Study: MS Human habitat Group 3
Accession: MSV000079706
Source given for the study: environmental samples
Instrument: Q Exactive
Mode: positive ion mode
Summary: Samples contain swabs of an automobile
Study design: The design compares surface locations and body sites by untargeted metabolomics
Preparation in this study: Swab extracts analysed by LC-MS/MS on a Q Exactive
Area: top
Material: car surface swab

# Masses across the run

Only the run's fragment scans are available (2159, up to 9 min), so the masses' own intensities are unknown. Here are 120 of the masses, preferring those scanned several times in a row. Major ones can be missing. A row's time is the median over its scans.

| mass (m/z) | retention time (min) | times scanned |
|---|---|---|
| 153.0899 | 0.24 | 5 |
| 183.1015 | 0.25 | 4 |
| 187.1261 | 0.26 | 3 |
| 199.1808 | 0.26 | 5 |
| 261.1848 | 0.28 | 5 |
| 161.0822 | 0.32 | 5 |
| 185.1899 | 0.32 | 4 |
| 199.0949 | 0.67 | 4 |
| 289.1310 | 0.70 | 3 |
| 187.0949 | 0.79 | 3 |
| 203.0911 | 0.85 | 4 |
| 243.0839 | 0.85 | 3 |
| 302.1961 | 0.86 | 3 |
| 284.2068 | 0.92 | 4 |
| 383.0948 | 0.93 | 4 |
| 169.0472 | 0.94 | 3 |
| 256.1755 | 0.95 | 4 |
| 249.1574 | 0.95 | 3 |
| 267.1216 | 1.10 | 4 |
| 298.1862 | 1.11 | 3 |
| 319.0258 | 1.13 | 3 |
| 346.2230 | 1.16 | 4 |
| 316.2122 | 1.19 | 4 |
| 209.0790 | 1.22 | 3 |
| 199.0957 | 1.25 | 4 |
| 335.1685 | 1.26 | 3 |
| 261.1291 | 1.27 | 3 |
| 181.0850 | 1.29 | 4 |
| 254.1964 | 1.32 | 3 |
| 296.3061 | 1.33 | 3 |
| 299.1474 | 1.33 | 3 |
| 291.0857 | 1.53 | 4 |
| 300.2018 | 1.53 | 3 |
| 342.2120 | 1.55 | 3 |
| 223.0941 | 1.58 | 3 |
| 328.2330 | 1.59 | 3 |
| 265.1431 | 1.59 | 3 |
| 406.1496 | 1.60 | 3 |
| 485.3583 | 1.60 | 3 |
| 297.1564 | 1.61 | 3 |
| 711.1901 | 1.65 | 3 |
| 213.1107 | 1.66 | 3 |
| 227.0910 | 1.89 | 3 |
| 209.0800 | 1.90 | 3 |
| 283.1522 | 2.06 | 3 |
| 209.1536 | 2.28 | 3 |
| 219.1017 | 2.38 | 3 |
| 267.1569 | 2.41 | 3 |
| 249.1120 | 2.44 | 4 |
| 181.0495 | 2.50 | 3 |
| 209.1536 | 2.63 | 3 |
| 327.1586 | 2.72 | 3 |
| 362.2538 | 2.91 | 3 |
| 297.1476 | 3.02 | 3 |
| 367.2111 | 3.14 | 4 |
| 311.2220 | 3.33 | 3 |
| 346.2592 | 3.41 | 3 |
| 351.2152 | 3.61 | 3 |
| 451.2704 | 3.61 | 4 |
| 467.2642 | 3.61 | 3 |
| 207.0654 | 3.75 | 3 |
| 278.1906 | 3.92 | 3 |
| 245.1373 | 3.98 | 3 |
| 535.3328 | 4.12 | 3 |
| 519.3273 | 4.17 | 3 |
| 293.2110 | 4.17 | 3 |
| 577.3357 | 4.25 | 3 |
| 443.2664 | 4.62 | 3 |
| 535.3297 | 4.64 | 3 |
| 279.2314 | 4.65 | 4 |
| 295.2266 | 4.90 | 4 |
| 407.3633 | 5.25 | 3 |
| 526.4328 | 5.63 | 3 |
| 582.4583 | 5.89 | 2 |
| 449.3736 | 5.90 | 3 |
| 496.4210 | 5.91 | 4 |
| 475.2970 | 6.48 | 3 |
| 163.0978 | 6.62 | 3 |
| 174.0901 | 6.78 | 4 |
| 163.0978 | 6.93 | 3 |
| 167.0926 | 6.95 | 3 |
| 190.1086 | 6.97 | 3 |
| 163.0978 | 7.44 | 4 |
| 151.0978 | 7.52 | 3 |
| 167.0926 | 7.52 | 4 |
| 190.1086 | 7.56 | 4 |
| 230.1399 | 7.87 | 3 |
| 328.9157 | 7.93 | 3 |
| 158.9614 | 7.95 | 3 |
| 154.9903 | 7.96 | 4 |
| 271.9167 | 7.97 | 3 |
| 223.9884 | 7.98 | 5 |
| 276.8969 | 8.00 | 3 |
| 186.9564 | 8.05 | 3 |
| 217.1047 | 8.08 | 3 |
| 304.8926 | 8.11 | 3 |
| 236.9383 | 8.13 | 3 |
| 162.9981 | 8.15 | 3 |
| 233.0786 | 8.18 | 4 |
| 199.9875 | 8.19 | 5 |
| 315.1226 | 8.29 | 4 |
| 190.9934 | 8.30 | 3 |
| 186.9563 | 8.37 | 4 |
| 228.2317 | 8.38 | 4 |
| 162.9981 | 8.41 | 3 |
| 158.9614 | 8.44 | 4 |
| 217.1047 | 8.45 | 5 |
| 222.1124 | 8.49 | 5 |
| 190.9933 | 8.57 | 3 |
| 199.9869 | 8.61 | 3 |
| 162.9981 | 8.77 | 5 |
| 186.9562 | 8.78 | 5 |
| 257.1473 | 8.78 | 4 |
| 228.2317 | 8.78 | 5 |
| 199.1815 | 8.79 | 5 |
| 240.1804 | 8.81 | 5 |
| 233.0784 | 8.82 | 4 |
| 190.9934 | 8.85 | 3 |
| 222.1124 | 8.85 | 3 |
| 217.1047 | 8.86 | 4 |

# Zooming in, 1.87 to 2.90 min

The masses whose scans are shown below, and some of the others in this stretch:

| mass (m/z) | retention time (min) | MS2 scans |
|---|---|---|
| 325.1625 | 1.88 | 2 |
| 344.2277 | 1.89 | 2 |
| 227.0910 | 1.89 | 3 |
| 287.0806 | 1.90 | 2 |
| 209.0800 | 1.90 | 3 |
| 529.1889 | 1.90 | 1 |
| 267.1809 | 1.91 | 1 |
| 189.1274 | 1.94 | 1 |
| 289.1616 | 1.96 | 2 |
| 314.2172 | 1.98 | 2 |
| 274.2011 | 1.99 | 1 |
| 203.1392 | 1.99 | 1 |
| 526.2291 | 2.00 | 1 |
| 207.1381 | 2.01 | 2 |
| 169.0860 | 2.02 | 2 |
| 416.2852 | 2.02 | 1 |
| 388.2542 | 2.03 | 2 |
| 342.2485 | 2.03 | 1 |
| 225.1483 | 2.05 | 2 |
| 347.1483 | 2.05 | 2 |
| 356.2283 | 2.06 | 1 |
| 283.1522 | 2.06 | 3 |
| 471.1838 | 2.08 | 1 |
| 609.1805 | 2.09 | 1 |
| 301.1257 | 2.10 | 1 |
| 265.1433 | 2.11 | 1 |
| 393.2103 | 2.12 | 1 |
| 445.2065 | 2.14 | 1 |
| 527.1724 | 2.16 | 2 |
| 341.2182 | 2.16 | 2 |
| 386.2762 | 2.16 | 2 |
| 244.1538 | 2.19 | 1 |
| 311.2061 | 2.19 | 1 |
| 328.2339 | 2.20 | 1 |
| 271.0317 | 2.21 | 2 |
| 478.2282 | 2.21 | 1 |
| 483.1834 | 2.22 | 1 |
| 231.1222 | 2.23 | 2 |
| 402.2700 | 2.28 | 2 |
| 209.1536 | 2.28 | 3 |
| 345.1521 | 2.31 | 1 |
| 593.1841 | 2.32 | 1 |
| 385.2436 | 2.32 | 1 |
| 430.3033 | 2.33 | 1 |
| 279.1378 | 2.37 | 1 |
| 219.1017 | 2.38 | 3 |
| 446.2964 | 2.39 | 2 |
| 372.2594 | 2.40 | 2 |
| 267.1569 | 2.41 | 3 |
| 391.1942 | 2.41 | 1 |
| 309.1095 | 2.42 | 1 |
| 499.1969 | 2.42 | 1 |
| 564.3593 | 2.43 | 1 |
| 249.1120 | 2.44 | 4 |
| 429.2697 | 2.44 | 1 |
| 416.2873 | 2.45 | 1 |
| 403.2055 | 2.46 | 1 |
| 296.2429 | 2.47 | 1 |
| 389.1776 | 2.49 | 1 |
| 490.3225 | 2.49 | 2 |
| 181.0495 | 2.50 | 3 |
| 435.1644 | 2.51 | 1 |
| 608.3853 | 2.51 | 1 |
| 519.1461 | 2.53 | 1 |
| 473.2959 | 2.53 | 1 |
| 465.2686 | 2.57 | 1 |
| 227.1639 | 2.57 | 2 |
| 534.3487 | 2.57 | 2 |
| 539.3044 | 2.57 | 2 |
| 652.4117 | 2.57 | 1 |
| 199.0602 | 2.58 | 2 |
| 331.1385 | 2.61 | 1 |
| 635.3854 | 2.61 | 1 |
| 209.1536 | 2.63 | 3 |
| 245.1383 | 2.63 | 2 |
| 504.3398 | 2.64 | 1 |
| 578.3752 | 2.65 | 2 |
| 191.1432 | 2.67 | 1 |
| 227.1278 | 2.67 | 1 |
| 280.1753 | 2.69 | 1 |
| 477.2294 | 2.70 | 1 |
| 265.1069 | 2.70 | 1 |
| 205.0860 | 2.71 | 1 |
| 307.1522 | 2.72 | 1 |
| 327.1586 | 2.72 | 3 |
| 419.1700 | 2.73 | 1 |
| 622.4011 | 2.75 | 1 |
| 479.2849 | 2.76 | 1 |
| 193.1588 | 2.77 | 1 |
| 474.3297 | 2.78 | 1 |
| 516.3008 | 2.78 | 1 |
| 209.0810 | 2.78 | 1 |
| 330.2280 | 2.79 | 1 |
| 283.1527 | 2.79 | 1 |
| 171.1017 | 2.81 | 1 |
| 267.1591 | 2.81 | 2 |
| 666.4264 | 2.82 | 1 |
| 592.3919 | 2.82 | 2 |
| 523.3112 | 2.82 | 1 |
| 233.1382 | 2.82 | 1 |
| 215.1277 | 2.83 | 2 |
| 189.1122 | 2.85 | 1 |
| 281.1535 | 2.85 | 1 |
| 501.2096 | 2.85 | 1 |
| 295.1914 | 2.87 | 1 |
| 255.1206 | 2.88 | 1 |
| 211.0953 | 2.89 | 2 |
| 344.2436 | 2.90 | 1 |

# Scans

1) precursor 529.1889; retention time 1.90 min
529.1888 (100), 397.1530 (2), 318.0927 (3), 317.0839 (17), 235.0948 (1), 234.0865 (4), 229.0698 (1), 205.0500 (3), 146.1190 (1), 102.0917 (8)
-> Peaks explained: 317.0839 C11H18NaO9+, 235.0948 C11H16NaO4+, 205.0500 C11H9O4+. C22H34NaO13+; most likely C22H34O13 as [M+Na]+. No structure assigned. Confidence 0.90.

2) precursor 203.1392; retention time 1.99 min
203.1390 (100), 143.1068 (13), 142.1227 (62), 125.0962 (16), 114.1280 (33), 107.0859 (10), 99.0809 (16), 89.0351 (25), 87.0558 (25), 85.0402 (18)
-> Fragments: 142.1227 C8H16NO+, 114.1280 C7H16N+, 89.0351 C2H5N2O2+. Composition C9H19N2O3+; not identified further. Confidence 0.99.

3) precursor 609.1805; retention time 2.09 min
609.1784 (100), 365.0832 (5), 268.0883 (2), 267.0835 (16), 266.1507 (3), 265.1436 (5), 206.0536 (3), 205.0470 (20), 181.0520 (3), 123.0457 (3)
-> Peaks explained: 267.0835 C11H16NaO6+, 205.0470 C9H10NaO4+. C26H34NaO15+; most likely C26H34O15 as [M+Na]+. No structure assigned. Confidence 0.97. Class: Tannins.
Possible structures for C26H34O15 [M+Na]+ (probability):
  COc1cc(C(=O)OCC2OC(OC(CO)C(O)c3cc(OC)c(O)c(OC)c3)C(O)C(O)C2O)cc(OC)c1O (0.31)
  COc1cc(C(=O)OCC2OC(Oc3c(OC)cc(C(O)C(O)CO)cc3OC)C(O)C(O)C2O)cc(OC)c1O (in silico) (0.11)
  none of these (0.58)

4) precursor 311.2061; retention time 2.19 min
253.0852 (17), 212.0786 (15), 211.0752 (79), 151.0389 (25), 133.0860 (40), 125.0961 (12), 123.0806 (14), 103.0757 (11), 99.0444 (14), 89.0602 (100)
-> Assigned ions: 125.0961 C8H13O+, 103.0757 C5H11O2+, 99.0444 C5H7O2+, 89.0602 C4H9O2+. Best ion formula, uncertain: C14H31O7+. Confidence 0.66.

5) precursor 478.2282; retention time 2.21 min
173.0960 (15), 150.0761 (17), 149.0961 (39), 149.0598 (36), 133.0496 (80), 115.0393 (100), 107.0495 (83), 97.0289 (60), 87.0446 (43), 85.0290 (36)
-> Diagnostic: 107.0495 hydroxybenzyl. [M+NH4]+ of C21H32O11; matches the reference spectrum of CC(CCc1ccc(O)cc1)OC1OC(COC2OCC(O)(CO)C2O)C(O)C(O)C1O. Isomers are not excluded. (Lipids and lipid-like molecules > Fatty Acyls)

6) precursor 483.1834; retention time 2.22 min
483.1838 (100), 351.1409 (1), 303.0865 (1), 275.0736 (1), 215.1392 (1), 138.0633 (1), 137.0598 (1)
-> Appears at about the same time as scan 5, and the two masses fit one molecule, C21H32O11, as [M+NH4]+ there and [M+Na]+ here. That would make the ion C21H32NaO11+.

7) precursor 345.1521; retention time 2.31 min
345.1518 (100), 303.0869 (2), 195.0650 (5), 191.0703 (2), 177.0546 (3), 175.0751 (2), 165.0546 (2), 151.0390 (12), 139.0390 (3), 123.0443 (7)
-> Probably not a sample metabolite as such: calcium adduct ion, CaC14H29N2O3S+. Confidence 0.60.

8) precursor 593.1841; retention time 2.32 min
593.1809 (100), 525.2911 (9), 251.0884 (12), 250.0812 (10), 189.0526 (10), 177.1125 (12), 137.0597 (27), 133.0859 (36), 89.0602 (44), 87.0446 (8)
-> By mass alone: 89.0602 C4H9O2+, 87.0446 C4H7O2+. Possible markers: 89.0602 (polyethylene glycol unit).

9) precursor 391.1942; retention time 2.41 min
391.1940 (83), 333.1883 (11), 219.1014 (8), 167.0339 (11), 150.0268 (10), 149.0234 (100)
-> Formula candidates: C22H31O4S+, score 0.09.

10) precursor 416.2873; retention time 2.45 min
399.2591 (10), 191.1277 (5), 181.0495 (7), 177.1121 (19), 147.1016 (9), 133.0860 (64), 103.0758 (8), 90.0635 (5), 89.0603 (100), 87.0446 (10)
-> Fragment formulas: 399.2591 C18H39O9+, 177.1121 C8H17O4+, 147.1016 C7H15O3+, 103.0758 C5H11O2+, 89.0603 C4H9O2+, 87.0446 C4H7O2+. C18H42NO9+; most likely C18H38O9 as [M+NH4]+. No structure assigned. Confidence 0.98. Class: Organooxygen compounds.
Possible structures for C18H38O9 [M+NH4]+ (probability):
  CC(O)COC(C)COCCOCCOCCOCCOCCOCCO (in silico) (0.13)
  COCCOCCOCCOCCOCCOCCOCCOCCCO (0.05)
  COCCOCCOCCOCCOCCOCCOCCOCCOC (0.05)
  CC(CO)OCC(C)OCCOCCOCCOCCOCCOCCO (in silico) (0.03)
  none of these (0.74)

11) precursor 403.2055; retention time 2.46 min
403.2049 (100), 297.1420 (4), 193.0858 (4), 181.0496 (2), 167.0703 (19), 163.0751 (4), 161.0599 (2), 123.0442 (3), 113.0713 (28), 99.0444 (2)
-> By mass alone: 123.0442 C7H7O2+, 113.0713 C5H9N2O+, 99.0444 C5H7O2+.

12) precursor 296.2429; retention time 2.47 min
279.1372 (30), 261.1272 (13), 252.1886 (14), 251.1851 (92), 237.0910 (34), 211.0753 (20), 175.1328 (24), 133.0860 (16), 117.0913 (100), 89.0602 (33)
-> Fragments: 251.1851 C12H27O5+, 117.0913 C6H13O2+. C14H34NO5+; most likely C14H30O5 as [M+NH4]+. No structure assigned. Confidence 0.95. Class: Organooxygen compounds.
Possible structures for C14H30O5 [M+NH4]+ (probability):
  CCOCC(C)OCC(C)OCC(C)OCC(C)O (0.12)
  CCOCCCOCCCOCCCOCCCO (in silico) (0.03)
  none of these (0.85)

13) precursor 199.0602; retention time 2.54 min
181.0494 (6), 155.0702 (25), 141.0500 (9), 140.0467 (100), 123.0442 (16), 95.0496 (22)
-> Neutral losses: CO2 (carbon dioxide) to 155.0702. Neutral formula C9H10O5 ([M+H]+); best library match Syringic acid, SMILES COc1cc(C(=O)O)cc(OC)c1O. Compound class: Benzenoids > Benzene and substituted derivatives.

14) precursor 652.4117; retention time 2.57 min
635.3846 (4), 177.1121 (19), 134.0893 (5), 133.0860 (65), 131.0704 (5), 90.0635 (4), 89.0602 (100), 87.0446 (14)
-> Fragment formulas: 177.1121 C8H17O4+, 131.0704 C6H11O3+, 89.0602 C4H9O2+, 87.0446 C4H7O2+. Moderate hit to HO-PEG14-OH, OCCOCCOCCOCCOCCOCCOCCOCCOCCOCCOCCOCCOCCOCCO; C28H58O15 as [M+NH4]+. The formula is firmer than the structure.

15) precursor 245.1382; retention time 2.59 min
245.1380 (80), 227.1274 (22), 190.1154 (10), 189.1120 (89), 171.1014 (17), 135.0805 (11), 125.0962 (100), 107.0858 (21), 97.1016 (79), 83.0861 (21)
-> Fragment formulas: 189.1120 C9H17O4+, 125.0962 C8H13O+, 97.1016 C7H13+. Composition C12H21O5+; not identified further. Confidence 0.99.

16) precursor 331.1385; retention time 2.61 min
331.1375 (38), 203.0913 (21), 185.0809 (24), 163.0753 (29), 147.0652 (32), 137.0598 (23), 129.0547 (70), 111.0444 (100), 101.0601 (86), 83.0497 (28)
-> Fragments: 163.0753 C10H11O2+, 147.0652 C6H11O4+, 129.0547 C6H9O3+, 111.0444 C6H7O2+, 101.0601 C5H9O2+, 83.0497 C5H7O+. C15H23O8+; most likely C15H22O8 as [M+H]+. No structure assigned. Confidence 0.75.

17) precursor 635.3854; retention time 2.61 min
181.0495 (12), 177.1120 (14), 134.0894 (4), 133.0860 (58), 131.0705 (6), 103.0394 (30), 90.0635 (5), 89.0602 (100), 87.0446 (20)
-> Elutes with scan 14, and the two masses fit one molecule, C28H58O15, as [M+NH4]+ there and [M+H]+ here. Assigned product ions: 181.0495 C9H9O4+, 177.1120 C8H17O4+, 131.0705 C6H11O3+, 103.0394 C4H7O3+, 89.0602 C4H9O2+, 87.0446 C4H7O2+. [M+H]+ of C28H58O15, probably HO-PEG14-OH, OCCOCCOCCOCCOCCOCCOCCOCCOCCOCCOCCOCCOCCOCCO. Confidence 0.81. Class: Organooxygen compounds.
Possible structures for C28H58O15 [M+H]+ (probability):
  HO-PEG14-OH, OCCOCCOCCOCCOCCOCCOCCOCCOCCOCCOCCOCCOCCOCCO (0.81)
  none of these (0.19)

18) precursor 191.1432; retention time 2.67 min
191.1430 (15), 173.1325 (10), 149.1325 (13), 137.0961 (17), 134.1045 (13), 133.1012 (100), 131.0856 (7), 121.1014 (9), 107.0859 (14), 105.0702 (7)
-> Assigned product ions: 173.1325 C13H17+, 149.1325 C11H17+, 137.0961 C9H13O+, 121.1014 C9H13+, 107.0859 C8H11+, 105.0702 C8H9+. Composition C13H19O+; not identified further. Confidence 1.00.

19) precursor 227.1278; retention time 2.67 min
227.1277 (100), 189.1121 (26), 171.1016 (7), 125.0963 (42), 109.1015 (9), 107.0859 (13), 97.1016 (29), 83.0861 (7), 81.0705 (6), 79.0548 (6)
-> Peaks explained: 189.1121 C9H17O4+, 125.0963 C8H13O+, 109.1015 C8H13+, 107.0859 C8H11+, 97.1016 C7H13+, 83.0861 C6H11+. Composition C12H19O4+; not identified further. Confidence 1.00.

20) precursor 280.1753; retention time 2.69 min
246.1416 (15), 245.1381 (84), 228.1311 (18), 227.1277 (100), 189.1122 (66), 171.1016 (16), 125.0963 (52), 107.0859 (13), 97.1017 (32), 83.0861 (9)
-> C12H26NO6+; most likely C12H22O6 as [M+NH4]+. No structure assigned. Confidence 0.99.

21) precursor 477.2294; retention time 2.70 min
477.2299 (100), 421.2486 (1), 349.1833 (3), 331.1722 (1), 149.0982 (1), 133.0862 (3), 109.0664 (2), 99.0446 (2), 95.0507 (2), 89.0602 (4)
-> Precursor loses C6H10O4 to 331.1722. By mass alone: 99.0446 C5H7O2+, 89.0602 C4H9O2+. Possible markers: 89.0602 (polyethylene glycol unit).

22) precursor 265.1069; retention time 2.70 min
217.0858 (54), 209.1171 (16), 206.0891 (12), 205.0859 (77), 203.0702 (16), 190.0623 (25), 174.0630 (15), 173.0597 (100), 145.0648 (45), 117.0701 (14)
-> Assigned ions: 217.0858 C13H13O3+, 205.0859 C12H13O3+, 173.0597 C11H9O2+. Composition C14H17O5+; not identified further. Confidence 1.00.

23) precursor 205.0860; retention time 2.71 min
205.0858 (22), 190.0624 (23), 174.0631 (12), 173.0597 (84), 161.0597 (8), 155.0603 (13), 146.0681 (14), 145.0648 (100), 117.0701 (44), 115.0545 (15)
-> Peaks explained: 173.0597 C11H9O2+, 161.0597 C10H9O2+, 145.0648 C10H9O+, 117.0701 C9H9+, 115.0545 C9H7+. Composition C12H13O3+; not identified further. Confidence 1.00.

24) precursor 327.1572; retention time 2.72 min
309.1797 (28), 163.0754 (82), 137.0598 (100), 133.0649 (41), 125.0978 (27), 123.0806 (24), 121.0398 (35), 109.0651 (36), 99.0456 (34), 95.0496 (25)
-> Assigned product ions: 163.0754 C10H11O2+, 137.0598 C8H9O2+, 133.0649 C9H9O+. Composition C20H23O4+; not identified further. Confidence 1.00.

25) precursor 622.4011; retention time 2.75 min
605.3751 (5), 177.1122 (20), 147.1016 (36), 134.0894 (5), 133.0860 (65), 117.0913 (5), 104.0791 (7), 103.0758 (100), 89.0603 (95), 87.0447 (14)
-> Fragments: 103.0758 C5H11O2+, 89.0603 C4H9O2+. Tentatively COCCOCCOCCOCCOCCOCCOCCOCCOCCOCCOCCOCCOCCO (C27H56O14, [M+NH4]+). Confidence 0.65. Class: Organooxygen compounds.
Possible structures for C27H56O14 [M+NH4]+ (probability):
  COCCOCCOCCOCCOCCOCCOCCOCCOCCOCCOCCOCCOCCO (0.65)
  none of these (0.35)

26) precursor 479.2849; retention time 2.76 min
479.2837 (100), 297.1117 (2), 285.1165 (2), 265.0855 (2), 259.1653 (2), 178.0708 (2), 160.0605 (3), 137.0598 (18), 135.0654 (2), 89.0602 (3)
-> By mass alone: 89.0602 C4H9O2+. Possible markers: 89.0602 (polyethylene glycol unit).

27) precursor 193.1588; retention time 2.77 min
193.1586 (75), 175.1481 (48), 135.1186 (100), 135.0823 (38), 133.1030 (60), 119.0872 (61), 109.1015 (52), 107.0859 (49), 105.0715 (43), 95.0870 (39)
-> Composition C13H21O+; not identified further. This scan alone may not settle the call. Some main peaks are unassigned, so the spectrum may be mixed.

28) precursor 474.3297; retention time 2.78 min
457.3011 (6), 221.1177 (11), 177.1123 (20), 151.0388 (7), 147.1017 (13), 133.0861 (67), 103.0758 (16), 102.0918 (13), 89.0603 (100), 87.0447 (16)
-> By mass alone: 147.1017 C7H15O3+, 103.0758 C5H11O2+, 102.0918 C5H12NO+, 89.0603 C4H9O2+, 87.0447 C4H7O2+. Possible markers: 89.0603 (polyethylene glycol unit).

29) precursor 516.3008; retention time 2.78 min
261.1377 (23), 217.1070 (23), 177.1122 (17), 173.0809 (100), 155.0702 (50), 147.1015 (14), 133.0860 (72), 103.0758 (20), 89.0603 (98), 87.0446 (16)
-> Fragments: 173.0809 C8H13O4+, 155.0702 C8H11O3+, 89.0603 C4H9O2+. C22H46NO12+; most likely C22H42O12 as [M+NH4]+. No structure assigned. Confidence 0.95.

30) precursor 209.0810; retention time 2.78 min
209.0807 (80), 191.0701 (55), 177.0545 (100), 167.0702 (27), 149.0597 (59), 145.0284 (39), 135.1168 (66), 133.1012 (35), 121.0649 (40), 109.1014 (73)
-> Fragment formulas: 177.0545 C10H9O3+, 149.0597 C9H9O2+, 109.1014 C8H13+. Tentatively Sinapaldehyde, COc1cc(C=CC=O)cc(OC)c1O (C11H12O4, [M+H]+). Confidence 0.53.
Possible structures for C11H12O4 [M+H]+ (probability):
  Sinapaldehyde, COc1cc(C=CC=O)cc(OC)c1O (0.53)
  none of these (0.47)

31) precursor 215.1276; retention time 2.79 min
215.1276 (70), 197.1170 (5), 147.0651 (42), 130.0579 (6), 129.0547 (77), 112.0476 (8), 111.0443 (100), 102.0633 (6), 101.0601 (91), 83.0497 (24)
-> Composition C11H19O4+; not identified further. Confidence 1.00.

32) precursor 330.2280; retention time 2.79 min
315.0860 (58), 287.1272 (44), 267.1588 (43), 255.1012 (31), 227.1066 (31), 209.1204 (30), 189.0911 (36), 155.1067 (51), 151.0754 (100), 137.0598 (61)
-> Peaks explained: 267.1588 C15H23O4+, 155.1067 C9H15O2+, 151.0754 C9H11O2+, 137.0598 C8H9O2+. C17H32NO5+; most likely C17H28O5 as [M+NH4]+. No structure assigned. Confidence 0.76.

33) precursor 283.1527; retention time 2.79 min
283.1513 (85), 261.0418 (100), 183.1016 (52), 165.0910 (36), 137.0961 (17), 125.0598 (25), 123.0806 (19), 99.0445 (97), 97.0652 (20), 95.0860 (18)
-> Precursor loses C6H10O4 to 137.0961. By mass alone: 137.0961 C9H13O+, 125.0598 C7H9O2+, 99.0445 C5H7O2+, 97.0652 C6H9O+, 95.0860 C7H11+.

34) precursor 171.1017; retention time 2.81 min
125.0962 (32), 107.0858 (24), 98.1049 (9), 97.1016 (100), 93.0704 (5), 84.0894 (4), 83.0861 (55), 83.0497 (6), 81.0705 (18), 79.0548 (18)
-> Assigned product ions: 125.0962 C8H13O+, 107.0858 C8H11+, 97.1016 C7H13+, 83.0861 C6H11+. Composition C9H15O3+; not identified further. Confidence 1.00.

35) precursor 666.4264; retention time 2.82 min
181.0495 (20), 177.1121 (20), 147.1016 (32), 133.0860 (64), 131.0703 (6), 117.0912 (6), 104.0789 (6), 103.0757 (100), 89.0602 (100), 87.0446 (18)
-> Fragment formulas: 177.1121 C8H17O4+, 147.1016 C7H15O3+, 103.0757 C5H11O2+, 89.0602 C4H9O2+. [M+NH4]+ of C29H60O15, probably COCCOCCOCCOCCOCCOCCOCCOCCOCCOCCOCCOCCOCCOCCO. Confidence 0.72. Class: Organooxygen compounds.
Possible structures for C29H60O15 [M+NH4]+ (probability):
  COCCOCCOCCOCCOCCOCCOCCOCCOCCOCCOCCOCCOCCOCCO (0.72)
  none of these (0.28)

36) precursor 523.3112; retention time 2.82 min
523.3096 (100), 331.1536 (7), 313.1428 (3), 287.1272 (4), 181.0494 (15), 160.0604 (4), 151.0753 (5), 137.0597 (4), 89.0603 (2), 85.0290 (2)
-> By mass alone: 89.0603 C4H9O2+, 85.0290 C4H5O2+. Possible markers: 89.0603 (polyethylene glycol unit).

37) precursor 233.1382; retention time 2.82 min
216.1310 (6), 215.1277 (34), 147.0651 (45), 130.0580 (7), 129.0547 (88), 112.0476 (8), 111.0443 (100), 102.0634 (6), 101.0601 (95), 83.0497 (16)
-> Assigned ions: 147.0651 C6H11O4+, 129.0547 C6H9O3+, 111.0443 C6H7O2+, 101.0601 C5H9O2+. Tentatively neopentyl glycol adipate, CC(C)(CO)COC(=O)CCCCC(=O)O (C11H20O5, [M+H]+). Confidence 0.51. Class: Hydroxy acids and derivatives.
Possible structures for C11H20O5 [M+H]+ (probability):
  neopentyl glycol adipate, CC(C)(CO)COC(=O)CCCCC(=O)O (0.51)
  6-(3-hydroxypentoxy)-6-oxohexanoic acid, CCC(O)CCOC(=O)CCCCC(=O)O (0.04)
  none of these (0.45)

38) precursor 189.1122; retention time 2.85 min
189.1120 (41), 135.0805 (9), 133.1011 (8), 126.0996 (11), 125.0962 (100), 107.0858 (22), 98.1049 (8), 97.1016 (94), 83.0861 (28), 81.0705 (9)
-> Assigned ions: 125.0962 C8H13O+, 107.0858 C8H11+, 97.1016 C7H13+, 83.0861 C6H11+. C9H17O4+; most likely C9H16O4 as [M+H]+. No structure assigned. Confidence 0.95.
Possible structures for C9H16O4 [M+H]+ (probability):
  Azelaic acid, O=C(O)CCCCCCCC(=O)O (0.50)
  3-ethylheptanedioic acid, CCC(CCCC(=O)O)CC(=O)O (0.03)
  3,4-dimethylheptanedioic acid, CC(CCC(=O)O)C(C)CC(=O)O (0.03)
  none of these (0.44)

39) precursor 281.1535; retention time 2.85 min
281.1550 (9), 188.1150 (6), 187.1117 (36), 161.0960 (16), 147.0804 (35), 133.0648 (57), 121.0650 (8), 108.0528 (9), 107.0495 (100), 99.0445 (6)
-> Fragments: 187.1117 C13H15O+, 133.0648 C9H9O+, 107.0495 C7H7O+. Composition C19H21O2+; not identified further. Confidence 0.98.

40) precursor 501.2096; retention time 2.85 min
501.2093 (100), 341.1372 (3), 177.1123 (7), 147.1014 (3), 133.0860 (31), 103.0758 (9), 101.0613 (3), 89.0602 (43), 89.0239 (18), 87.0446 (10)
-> [M+Na]+ of C25H34O9; a weak lead is OCC1OC(OC(CCc2ccc(O)cc2)CC(O)CCc2ccc(O)cc2)C(O)C(O)C1O or something close to it. This ion alone may not settle the call. Confidence 0.50.

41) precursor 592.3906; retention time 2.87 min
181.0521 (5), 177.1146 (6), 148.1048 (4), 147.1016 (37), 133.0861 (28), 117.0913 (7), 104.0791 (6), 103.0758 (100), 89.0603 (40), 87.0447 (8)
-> Fragments: 147.1016 C7H15O3+, 103.0758 C5H11O2+, 89.0603 C4H9O2+. Tentatively COCCOCCOCCOCCOCCOCCOCCOCCOCCOCCOCCOCCOC (C26H54O13, [M+NH4]+). Confidence 0.57. Class: Organooxygen compounds.
Possible structures for C26H54O13 [M+NH4]+ (probability):
  COCCOCCOCCOCCOCCOCCOCCOCCOCCOCCOCCOCCOC (0.57)
  none of these (0.43)

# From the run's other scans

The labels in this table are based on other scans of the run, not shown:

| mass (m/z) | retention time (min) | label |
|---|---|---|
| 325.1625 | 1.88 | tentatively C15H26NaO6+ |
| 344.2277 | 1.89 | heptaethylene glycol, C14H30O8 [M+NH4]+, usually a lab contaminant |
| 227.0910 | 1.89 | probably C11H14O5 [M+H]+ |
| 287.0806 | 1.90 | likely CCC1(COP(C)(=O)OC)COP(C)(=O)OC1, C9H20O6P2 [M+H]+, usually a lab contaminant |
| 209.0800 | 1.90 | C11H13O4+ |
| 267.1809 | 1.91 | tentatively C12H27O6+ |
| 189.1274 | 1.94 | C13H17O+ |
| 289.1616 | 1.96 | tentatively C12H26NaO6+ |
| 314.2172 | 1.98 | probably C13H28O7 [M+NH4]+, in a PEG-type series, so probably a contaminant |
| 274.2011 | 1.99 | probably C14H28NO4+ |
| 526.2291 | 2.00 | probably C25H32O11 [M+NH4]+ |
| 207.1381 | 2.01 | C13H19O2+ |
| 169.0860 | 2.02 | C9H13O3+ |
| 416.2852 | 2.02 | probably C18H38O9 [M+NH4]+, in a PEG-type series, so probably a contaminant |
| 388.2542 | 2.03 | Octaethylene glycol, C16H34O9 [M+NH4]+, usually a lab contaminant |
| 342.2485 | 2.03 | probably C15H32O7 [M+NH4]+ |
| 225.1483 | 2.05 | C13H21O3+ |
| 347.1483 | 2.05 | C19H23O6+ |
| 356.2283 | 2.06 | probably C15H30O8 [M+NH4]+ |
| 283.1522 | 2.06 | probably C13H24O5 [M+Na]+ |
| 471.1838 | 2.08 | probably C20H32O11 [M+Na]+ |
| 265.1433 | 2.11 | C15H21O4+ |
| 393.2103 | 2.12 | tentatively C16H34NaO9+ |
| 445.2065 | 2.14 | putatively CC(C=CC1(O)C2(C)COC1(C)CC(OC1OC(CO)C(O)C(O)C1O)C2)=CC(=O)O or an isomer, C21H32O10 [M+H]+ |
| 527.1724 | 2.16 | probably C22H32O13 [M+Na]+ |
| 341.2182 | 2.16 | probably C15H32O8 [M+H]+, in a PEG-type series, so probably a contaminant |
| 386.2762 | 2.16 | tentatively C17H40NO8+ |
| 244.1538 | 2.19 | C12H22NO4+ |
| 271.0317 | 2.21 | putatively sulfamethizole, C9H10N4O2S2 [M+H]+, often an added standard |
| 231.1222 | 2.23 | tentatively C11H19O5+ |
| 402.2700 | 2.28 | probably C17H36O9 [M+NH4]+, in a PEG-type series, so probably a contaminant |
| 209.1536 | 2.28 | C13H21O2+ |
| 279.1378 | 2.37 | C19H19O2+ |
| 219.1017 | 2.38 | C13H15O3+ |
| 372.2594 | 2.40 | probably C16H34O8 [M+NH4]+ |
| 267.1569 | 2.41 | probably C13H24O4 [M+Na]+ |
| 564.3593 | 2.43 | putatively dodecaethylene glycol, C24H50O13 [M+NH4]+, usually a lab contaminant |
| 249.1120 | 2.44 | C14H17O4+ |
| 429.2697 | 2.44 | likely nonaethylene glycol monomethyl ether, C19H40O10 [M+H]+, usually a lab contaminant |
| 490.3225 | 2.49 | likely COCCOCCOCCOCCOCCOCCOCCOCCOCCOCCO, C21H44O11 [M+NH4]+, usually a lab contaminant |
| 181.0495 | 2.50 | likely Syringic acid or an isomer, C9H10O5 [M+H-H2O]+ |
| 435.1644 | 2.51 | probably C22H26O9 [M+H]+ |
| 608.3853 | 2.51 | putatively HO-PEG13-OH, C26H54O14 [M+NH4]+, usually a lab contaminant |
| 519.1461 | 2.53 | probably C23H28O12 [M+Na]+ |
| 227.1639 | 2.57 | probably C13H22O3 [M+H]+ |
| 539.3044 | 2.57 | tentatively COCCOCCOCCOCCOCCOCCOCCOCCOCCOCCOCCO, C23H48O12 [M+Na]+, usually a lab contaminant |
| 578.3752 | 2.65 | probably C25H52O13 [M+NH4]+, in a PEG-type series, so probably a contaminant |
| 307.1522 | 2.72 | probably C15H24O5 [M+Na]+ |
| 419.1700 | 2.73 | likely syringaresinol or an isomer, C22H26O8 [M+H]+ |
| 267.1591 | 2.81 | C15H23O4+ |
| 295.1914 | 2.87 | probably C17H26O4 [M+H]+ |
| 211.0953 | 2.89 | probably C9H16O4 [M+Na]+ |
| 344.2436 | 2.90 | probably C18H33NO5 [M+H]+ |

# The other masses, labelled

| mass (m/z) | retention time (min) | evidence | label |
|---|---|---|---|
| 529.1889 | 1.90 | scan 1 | probably C22H34O13 [M+Na]+ |
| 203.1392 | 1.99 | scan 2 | C9H19N2O3+ |
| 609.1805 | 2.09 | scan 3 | probably C26H34O15 [M+Na]+ |
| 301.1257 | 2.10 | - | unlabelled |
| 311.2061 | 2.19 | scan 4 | tentatively C14H31O7+ |
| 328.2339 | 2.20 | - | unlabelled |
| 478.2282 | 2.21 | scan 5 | putatively CC(CCc1ccc(O)cc1)OC1OC(COC2OCC(O)(CO)C2O)C(O)C(O)C1O or an isomer, C21H32O11 [M+NH4]+ |
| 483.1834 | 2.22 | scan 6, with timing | probably [M+Na]+ of the molecule that gives 478.2282 (C21H32O11) |
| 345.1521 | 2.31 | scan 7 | probably a calcium adduct ion |
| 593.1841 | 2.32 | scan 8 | unlabelled |
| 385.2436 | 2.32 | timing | probably [M+H]+ of the molecule that gives 402.2700 (C17H36O9), in a PEG-type series, so probably a contaminant |
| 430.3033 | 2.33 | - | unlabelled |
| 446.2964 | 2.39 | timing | probably [M+NH4]+ of the molecule that gives 429.2697 (likely nonaethylene glycol monomethyl ether), usually a lab contaminant |
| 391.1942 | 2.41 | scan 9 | unlabelled |
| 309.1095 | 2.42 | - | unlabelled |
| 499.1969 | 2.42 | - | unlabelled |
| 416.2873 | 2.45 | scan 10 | probably C18H38O9 [M+NH4]+, in a PEG-type series, so probably a contaminant |
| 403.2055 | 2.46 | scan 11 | unlabelled |
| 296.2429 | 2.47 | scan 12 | probably C14H30O5 [M+NH4]+ |
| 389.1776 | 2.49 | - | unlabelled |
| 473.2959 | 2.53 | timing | probably [M+H]+ of the molecule that gives 490.3225 (likely COCCOCCOCCOCCOCCOCCOCCOCCOCCOCCO), usually a lab contaminant |
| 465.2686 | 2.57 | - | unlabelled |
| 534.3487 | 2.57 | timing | probably [M+NH4]+ of the molecule that gives 539.3044 (tentatively COCCOCCOCCOCCOCCOCCOCCOCCOCCOCCOCCO), usually a lab contaminant |
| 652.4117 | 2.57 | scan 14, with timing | probably [M+NH4]+ of the molecule that gives 635.3854 (likely HO-PEG14-OH), usually a lab contaminant |
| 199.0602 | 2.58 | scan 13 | putatively Syringic acid, C9H10O5 [M+H]+ |
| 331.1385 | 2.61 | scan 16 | probably C15H22O8 [M+H]+ |
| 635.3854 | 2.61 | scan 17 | likely HO-PEG14-OH, C28H58O15 [M+H]+, usually a lab contaminant |
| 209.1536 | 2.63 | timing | probably [M+H-H2O]+ of the molecule that gives 227.1639 (C13H22O3) |
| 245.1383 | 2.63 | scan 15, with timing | probably [M+H-H2O]+ of the molecule that gives 280.1753 (C12H22O6) |
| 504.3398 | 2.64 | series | likely an ethoxylated polymer, in a series 44.026 Da apart in neutral mass |
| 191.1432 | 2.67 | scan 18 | C13H19O+ |
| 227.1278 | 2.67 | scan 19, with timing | probably [M+H-2H2O]+ of the molecule that gives 280.1753 (C12H22O6) |
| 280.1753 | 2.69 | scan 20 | probably C12H22O6 [M+NH4]+ |
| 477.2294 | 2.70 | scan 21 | unlabelled |
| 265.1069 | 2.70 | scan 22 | C14H17O5+ |
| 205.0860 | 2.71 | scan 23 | C12H13O3+ |
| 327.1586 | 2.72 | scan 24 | C20H23O4+ |
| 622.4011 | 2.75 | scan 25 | tentatively COCCOCCOCCOCCOCCOCCOCCOCCOCCOCCOCCOCCOCCO, C27H56O14 [M+NH4]+, usually a lab contaminant |
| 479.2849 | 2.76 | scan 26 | unlabelled |
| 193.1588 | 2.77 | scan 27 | probably C13H21O+ (the spectrum may be mixed) |
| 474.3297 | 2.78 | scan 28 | unlabelled |
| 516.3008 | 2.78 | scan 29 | probably C22H42O12 [M+NH4]+ |
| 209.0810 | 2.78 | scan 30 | tentatively Sinapaldehyde, C11H12O4 [M+H]+ |
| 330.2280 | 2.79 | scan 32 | probably C17H28O5 [M+NH4]+ |
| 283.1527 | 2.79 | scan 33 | unlabelled |
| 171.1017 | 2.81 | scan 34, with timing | probably [M+H-H2O]+ of the molecule that gives 189.1122 (C9H16O4) |
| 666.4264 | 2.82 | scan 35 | likely COCCOCCOCCOCCOCCOCCOCCOCCOCCOCCOCCOCCOCCOCCO, C29H60O15 [M+NH4]+, usually a lab contaminant |
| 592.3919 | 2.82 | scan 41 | tentatively COCCOCCOCCOCCOCCOCCOCCOCCOCCOCCOCCOCCOC, C26H54O13 [M+NH4]+, usually a lab contaminant |
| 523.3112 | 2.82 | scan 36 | unlabelled |
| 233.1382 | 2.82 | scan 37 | tentatively neopentyl glycol adipate, C11H20O5 [M+H]+, usually a lab contaminant |
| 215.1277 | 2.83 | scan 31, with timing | probably [M+H-H2O]+ of the molecule that gives 233.1382 (tentatively neopentyl glycol adipate), usually a lab contaminant |
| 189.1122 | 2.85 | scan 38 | probably C9H16O4 [M+H]+ |
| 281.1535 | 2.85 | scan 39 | C19H21O2+ |
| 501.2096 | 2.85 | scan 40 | tentatively OCC1OC(OC(CCc2ccc(O)cc2)CC(O)CCc2ccc(O)cc2)C(O)C(O)C1O or an isomer, C25H34O9 [M+Na]+ |
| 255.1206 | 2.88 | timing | probably [M+Na]+ of the molecule that gives 233.1382 (tentatively neopentyl glycol adipate), usually a lab contaminant |

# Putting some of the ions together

- At 2.21 min, 2 masses probably come from one molecule, putatively CC(CCc1ccc(O)cc1)OC1OC(COC2OCC(O)(CO)C2O)C(O)C(O)C1O or an isomer (C21H32O11): 478.2282 [M+NH4]+ and 483.1834 [M+Na]+.
- At 2.28 min, 2 masses probably come from one molecule, C17H36O9, in a PEG-type series, so probably a contaminant: 402.2700 [M+NH4]+ and 385.2436 [M+H]+.
- At 2.44 min, 2 masses probably come from one molecule, likely nonaethylene glycol monomethyl ether (C19H40O10), usually a lab contaminant: 429.2697 [M+H]+ and 446.2964 [M+NH4]+.
- At 2.49 min, 2 masses probably come from one molecule, likely COCCOCCOCCOCCOCCOCCOCCOCCOCCOCCO (C21H44O11), usually a lab contaminant: 490.3225 [M+NH4]+ and 473.2959 [M+H]+.
- At 2.57 min, 2 masses probably come from one molecule, C13H22O3: 227.1639 [M+H]+ and 209.1536 [M+H-H2O]+.
- At 2.57 min, 2 masses probably come from one molecule, tentatively COCCOCCOCCOCCOCCOCCOCCOCCOCCOCCOCCO (C23H48O12), usually a lab contaminant: 539.3044 [M+Na]+ and 534.3487 [M+NH4]+.
- At 2.61 min, 2 masses probably come from one molecule, likely HO-PEG14-OH (C28H58O15), usually a lab contaminant: 635.3854 [M+H]+ and 652.4117 [M+NH4]+.
- At 2.69 min, 3 masses probably come from one molecule, C12H22O6: 280.1753 [M+NH4]+, 245.1383 [M+H-H2O]+ and 227.1278 [M+H-2H2O]+.
- At 2.82 min, 3 masses probably come from one molecule, tentatively neopentyl glycol adipate (C11H20O5), usually a lab contaminant: 233.1382 [M+H]+, 255.1206 [M+Na]+ and 215.1277 [M+H-H2O]+.
- At 2.85 min, 2 masses probably come from one molecule, C9H16O4: 189.1122 [M+H]+ and 171.1017 [M+H-H2O]+.